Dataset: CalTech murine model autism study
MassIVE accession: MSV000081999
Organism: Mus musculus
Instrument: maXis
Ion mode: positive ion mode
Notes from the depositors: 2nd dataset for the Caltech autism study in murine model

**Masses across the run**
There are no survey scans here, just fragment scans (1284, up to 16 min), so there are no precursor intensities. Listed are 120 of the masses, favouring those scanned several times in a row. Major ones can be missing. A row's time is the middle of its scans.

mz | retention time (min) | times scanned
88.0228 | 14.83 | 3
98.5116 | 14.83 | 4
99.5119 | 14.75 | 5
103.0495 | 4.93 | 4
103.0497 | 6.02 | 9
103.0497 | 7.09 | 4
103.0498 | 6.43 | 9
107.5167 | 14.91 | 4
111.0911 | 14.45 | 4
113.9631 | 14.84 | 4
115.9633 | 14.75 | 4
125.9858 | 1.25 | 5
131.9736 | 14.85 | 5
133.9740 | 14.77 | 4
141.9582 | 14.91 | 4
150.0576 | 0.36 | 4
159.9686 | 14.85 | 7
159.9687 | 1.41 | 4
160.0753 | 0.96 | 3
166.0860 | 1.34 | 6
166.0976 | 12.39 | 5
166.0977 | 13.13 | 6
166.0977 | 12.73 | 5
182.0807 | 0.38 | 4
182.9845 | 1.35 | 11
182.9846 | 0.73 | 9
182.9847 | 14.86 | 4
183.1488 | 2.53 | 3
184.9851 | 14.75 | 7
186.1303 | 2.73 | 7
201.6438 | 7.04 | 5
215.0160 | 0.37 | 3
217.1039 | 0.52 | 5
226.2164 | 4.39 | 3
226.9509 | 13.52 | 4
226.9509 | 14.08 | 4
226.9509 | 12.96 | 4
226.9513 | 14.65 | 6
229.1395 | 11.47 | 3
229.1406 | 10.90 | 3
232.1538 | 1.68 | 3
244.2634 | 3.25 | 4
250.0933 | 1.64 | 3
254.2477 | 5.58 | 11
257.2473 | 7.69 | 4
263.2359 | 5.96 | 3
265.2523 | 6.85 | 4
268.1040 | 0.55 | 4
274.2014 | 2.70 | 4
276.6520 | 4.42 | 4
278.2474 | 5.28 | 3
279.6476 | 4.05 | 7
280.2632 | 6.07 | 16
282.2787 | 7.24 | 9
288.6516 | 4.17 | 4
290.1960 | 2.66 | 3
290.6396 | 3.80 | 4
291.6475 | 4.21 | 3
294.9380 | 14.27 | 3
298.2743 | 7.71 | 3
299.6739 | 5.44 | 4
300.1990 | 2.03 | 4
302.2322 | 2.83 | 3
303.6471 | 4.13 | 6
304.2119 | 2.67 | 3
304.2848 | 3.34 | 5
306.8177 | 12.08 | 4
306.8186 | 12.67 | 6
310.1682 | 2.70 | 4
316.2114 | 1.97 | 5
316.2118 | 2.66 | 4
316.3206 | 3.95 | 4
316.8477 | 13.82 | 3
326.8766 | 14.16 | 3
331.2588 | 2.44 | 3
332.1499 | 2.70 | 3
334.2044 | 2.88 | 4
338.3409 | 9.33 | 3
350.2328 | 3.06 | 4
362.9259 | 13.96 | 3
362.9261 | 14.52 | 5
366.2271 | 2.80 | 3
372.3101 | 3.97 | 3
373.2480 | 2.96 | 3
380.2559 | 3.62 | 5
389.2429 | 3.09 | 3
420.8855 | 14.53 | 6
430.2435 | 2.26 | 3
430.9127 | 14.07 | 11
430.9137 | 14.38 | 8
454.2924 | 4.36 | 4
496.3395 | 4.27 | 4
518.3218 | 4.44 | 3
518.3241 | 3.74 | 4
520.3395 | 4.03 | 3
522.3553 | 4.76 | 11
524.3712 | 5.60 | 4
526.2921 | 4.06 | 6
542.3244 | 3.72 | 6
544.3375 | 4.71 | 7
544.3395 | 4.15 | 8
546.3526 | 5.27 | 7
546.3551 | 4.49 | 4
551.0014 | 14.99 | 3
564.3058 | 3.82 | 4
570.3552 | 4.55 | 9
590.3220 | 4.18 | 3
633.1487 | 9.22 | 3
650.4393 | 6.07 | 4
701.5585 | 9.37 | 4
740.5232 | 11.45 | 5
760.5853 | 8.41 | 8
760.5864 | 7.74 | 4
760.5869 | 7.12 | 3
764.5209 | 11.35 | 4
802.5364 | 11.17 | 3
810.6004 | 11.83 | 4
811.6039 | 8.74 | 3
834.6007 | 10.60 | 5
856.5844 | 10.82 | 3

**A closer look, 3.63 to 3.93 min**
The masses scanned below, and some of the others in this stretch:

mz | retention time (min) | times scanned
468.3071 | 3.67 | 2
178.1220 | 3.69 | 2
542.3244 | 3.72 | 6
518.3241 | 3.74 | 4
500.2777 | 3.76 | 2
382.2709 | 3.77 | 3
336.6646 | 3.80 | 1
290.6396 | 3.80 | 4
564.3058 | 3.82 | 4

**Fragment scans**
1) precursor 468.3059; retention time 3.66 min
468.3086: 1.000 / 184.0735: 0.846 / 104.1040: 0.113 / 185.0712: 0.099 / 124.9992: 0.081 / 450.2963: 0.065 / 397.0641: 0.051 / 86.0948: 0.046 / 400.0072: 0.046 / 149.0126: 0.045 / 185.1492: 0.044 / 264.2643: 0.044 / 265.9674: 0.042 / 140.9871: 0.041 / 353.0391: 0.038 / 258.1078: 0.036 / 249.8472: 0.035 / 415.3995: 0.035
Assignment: Composition C22H47NO7P+; not identified further. Estimated probability 0.98. Likely class: Glycerophospholipids. This scan alone may not settle the call.
Assigned peaks:
- 86.0948: C5H12N+
- 124.9992: C2H6O4P+
- 258.1078: C8H21NO6P+
- 450.2963: C22H45NO6P+ (H2O lost)
- 468.3086: C22H47NO7P+ precursor

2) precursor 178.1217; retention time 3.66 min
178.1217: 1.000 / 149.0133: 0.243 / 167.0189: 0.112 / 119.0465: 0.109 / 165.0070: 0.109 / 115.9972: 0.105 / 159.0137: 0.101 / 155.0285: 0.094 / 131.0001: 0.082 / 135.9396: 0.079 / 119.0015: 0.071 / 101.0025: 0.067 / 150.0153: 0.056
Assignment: Best ion formula, uncertain: C11H16NO+. This scan alone may not settle the call.

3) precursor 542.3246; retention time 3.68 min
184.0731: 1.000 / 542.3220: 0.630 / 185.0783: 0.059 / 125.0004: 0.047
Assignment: Likely formula C28H48NO7P ([M+H]+, ion C28H49NO7P+). Estimated probability 0.74. Likely class: Glycerophospholipids. This scan alone may not settle the call.
Assigned peaks:
- 125.0004: C2H6O4P+
- 184.0731: C5H15NO4P+

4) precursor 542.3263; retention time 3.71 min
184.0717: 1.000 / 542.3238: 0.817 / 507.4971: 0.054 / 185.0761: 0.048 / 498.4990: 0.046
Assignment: Likely formula C28H48NO7P ([M+H]+, ion C28H49NO7P+). Estimated probability 0.74. Likely class: Glycerophospholipids. This scan alone may not settle the call.
Assigned peaks:
- 184.0717: C5H15NO4P+
- 542.3238: C28H49NO7P+ precursor

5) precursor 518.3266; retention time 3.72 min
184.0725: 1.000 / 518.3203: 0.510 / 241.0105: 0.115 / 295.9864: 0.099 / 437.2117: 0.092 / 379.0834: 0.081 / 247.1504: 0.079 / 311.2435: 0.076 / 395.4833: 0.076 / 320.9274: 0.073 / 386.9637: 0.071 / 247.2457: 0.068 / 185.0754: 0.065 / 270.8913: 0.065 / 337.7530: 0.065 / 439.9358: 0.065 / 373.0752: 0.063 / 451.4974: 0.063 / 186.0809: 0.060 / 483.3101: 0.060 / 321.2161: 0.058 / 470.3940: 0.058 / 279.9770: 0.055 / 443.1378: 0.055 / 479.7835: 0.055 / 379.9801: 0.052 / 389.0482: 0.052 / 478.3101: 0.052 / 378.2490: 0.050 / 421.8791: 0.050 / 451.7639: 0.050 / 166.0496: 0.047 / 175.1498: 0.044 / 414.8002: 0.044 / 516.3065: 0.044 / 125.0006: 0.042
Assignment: [M+H]+ of LPC 18:3, C26H48NO7P (rule-based lipid annotation).
Assigned peaks:
- 166.0496: C8H8NO3+
- 184.0725: C5H15NO4P+
- 321.2161: C16H34O4P+
- 518.3203: C26H49NO7P+ precursor

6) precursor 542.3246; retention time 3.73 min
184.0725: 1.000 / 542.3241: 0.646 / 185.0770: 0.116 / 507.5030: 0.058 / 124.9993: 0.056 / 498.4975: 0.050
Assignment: Likely formula C28H48NO7P ([M+H]+, ion C28H49NO7P+). Estimated probability 0.74. Likely class: Glycerophospholipids. This scan alone may not settle the call.
Assigned peaks:
- 124.9993: C2H6O4P+
- 184.0725: C5H15NO4P+
- 542.3241: C28H49NO7P+ precursor

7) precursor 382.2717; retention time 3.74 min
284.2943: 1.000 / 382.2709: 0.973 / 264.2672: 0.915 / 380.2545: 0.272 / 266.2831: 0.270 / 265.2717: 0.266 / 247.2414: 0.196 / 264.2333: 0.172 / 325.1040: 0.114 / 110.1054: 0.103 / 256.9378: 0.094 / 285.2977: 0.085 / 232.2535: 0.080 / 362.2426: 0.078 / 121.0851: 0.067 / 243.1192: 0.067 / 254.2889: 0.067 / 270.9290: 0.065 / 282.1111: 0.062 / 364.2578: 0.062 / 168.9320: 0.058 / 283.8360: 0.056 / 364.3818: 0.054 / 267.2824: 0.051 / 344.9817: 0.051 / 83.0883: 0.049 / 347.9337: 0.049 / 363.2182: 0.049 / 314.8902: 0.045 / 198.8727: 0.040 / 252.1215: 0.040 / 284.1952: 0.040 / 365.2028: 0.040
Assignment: Tentatively the lipid SPBP 18:0;O2 (C18H40NO5P, [M+H]+).

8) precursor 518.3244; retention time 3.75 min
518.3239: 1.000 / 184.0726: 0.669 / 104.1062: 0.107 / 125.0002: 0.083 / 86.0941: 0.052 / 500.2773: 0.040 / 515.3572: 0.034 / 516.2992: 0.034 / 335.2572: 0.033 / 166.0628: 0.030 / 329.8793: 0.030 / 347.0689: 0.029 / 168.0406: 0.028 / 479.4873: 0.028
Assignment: lysophosphatidylcholine; LPC 18:3; C26H48NO7P; [M+H]+.
Assigned peaks:
- 104.1062: C5H14NO+
- 125.0002: C2H6O4P+
- 166.0628: C5H13NO3P+
- 168.0406: C4H11NO4P+
- 184.0726: C5H15NO4P+
- 335.2572: C21H35O3+
- 518.3239: C26H49NO7P+ precursor

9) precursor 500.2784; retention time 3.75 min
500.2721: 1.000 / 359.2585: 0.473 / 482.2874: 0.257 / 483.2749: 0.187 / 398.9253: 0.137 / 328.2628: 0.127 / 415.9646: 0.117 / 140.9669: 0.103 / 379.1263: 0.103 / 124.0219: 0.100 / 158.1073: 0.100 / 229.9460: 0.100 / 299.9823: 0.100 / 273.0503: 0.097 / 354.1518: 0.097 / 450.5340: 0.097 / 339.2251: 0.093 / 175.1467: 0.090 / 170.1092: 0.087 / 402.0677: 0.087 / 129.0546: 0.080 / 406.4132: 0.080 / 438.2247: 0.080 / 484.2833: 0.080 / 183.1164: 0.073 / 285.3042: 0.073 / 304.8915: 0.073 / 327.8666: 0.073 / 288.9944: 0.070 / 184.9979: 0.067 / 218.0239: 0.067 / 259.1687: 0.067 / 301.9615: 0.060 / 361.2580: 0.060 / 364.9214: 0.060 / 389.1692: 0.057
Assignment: Fragments are those of a lysophosphatidylethanolamine. Mass fits LPE 20:5, C25H42NO7P, as [M+H]+. The chain is known only by its carbons and double bonds.
Assigned peaks:
- 129.0546: C6H9O3+
- 175.1467: C13H19+
- 183.1164: C14H15+
- 184.9979: C7H6O4P+
- 259.1687: C17H23O2+
- 273.0503: C11H14O6P+
- 328.2628: C22H34NO+
- 339.2251: C16H36O5P+
- 359.2585: C23H35O3+
- 389.1692: C18H30O7P+
- 500.2721: C25H43NO7P+ precursor

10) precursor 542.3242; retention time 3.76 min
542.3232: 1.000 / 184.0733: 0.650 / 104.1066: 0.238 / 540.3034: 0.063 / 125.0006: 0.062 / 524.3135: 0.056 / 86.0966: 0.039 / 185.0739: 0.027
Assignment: Level 3: LPC 20:5 | C28H48NO7P | [M+H]+. Double-bond position and branching are not determined.
Assigned peaks:
- 86.0966: C5H12N+
- 104.1066: C5H14NO+
- 524.3135: C28H47NO6P+ (H2O lost)
- 542.3232: C28H49NO7P+ precursor

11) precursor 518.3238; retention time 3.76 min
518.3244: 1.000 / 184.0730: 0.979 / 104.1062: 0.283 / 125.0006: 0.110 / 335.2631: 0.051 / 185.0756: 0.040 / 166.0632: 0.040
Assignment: Lipid: LPC 18:3 (C26H48NO7P, [M+H]+).
Assigned peaks:
- 104.1062: C5H14NO+
- 184.0730: C5H15NO4P+
- 518.3244: C26H49NO7P+ precursor

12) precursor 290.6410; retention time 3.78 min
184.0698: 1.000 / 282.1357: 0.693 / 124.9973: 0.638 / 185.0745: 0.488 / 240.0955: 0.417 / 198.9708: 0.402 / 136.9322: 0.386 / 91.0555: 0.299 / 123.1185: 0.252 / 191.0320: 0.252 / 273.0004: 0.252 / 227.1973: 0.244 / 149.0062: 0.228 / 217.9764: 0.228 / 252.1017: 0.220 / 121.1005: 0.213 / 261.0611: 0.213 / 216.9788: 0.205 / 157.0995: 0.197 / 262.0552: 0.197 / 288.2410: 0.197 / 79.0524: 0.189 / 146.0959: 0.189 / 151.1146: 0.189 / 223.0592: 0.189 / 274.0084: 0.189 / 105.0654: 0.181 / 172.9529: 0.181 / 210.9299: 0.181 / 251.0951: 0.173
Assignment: No annotation.

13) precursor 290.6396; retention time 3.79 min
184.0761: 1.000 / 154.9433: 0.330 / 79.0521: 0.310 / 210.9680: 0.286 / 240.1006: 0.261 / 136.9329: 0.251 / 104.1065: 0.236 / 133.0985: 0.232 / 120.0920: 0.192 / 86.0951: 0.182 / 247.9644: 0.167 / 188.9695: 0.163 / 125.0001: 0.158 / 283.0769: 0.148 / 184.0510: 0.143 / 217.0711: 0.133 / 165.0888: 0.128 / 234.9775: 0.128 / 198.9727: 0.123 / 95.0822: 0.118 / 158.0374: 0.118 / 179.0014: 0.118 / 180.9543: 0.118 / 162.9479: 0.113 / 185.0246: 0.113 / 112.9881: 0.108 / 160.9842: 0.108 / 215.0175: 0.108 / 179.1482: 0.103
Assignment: By mass alone: 86.0951 C5H12N+.

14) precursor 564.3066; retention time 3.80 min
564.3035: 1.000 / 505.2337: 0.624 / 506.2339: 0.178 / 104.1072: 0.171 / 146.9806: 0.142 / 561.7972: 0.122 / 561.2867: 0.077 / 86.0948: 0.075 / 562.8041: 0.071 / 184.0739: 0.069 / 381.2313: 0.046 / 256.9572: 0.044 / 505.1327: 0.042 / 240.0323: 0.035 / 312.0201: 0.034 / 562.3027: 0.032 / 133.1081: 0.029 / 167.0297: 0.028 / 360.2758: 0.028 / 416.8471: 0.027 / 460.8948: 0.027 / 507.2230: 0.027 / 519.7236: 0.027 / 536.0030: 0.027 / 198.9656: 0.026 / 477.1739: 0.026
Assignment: Likely the lipid LPC 20:5 (C28H48NO7P, [M+Na]+). Estimated probability 0.81.
Assigned peaks:
- 86.0948: C5H12N+
- 104.1072: C5H14NO+
- 146.9806: C2H5NaO4P+
- 167.0297: C6H8NaO4+
- 505.2337: C25H39NaO7P+ (C3H9N lost)
- 564.3035: C28H48NNaO7P+ precursor

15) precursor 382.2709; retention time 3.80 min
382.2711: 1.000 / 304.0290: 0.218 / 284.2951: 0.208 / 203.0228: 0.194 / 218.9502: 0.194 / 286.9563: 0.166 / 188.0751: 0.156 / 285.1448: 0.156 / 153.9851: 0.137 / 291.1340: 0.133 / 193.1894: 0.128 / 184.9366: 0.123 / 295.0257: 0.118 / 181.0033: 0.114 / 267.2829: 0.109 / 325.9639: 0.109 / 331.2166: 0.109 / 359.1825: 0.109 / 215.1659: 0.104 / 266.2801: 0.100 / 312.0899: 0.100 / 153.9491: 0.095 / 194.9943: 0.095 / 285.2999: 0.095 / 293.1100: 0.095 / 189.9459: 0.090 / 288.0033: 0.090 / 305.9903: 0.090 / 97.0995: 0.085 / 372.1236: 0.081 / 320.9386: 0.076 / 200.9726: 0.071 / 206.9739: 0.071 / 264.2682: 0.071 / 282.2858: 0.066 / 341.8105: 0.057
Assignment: Best ion formula, uncertain: C18H41NO5P+.

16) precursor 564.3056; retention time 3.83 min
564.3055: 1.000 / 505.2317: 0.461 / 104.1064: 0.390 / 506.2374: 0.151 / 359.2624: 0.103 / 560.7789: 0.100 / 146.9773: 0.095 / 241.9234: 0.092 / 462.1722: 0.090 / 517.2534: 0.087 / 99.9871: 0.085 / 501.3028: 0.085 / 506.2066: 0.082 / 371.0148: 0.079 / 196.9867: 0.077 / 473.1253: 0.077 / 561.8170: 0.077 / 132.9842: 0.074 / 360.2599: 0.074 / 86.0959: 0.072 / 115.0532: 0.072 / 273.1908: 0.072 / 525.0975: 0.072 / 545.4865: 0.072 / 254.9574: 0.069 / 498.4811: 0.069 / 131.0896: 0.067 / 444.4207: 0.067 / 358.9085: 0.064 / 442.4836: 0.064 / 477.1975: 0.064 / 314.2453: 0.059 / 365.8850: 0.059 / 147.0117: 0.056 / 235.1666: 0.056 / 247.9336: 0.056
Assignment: Likely the lipid LPC 20:5 (C28H48NO7P, [M+Na]+).

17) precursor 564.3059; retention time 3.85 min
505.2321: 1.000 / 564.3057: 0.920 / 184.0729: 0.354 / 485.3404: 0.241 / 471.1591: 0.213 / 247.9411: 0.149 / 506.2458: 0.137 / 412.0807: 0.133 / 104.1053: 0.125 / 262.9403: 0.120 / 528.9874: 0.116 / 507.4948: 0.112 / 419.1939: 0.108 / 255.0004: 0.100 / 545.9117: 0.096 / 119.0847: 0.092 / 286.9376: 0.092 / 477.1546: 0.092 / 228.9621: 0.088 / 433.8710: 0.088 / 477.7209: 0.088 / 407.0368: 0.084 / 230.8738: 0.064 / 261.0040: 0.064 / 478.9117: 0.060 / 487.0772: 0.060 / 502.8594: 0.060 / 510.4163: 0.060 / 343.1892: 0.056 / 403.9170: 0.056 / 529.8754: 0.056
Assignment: Tentatively the lipid LPC 20:5 (C28H48NO7P, [M+Na]+). Estimated probability 0.52.
Assigned peaks:
- 104.1053: C5H14NO+
- 119.0847: C9H11+
- 255.0004: C8H9NaO6P+
- 419.1939: C21H33NaO5P+
- 505.2321: C25H39NaO7P+ (C3H9N lost)
- 564.3057: C28H48NNaO7P+ precursor

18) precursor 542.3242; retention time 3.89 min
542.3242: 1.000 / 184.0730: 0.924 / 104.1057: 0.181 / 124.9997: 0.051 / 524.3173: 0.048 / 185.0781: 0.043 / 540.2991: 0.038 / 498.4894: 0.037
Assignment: lysophosphatidylcholine; LPC 20:5; C28H48NO7P; [M+H]+. The chain is known only by its carbons and double bonds.
Assigned peaks:
- 104.1057: C5H14NO+
- 124.9997: C2H6O4P+
- 184.0730: C5H15NO4P+
- 542.3242: C28H49NO7P+ precursor

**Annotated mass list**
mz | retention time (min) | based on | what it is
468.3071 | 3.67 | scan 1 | probably C22H47NO7P+
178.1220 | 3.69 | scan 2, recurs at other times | tentatively C11H16NO+ (perhaps background, or a peak's tail)
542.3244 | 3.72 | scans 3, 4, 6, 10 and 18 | LPC 20:5, C28H48NO7P [M+H]+
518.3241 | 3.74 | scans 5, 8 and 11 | LPC 18:3, C26H48NO7P [M+H]+
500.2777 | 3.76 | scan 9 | LPE 20:5, C25H42NO7P [M+H]+
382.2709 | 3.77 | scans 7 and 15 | tentatively SPBP 18:0;O2, C18H40NO5P [M+H]+
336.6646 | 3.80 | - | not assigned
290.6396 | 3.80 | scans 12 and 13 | not assigned
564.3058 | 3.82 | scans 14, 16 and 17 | likely LPC 20:5, C28H48NO7P [M+Na]+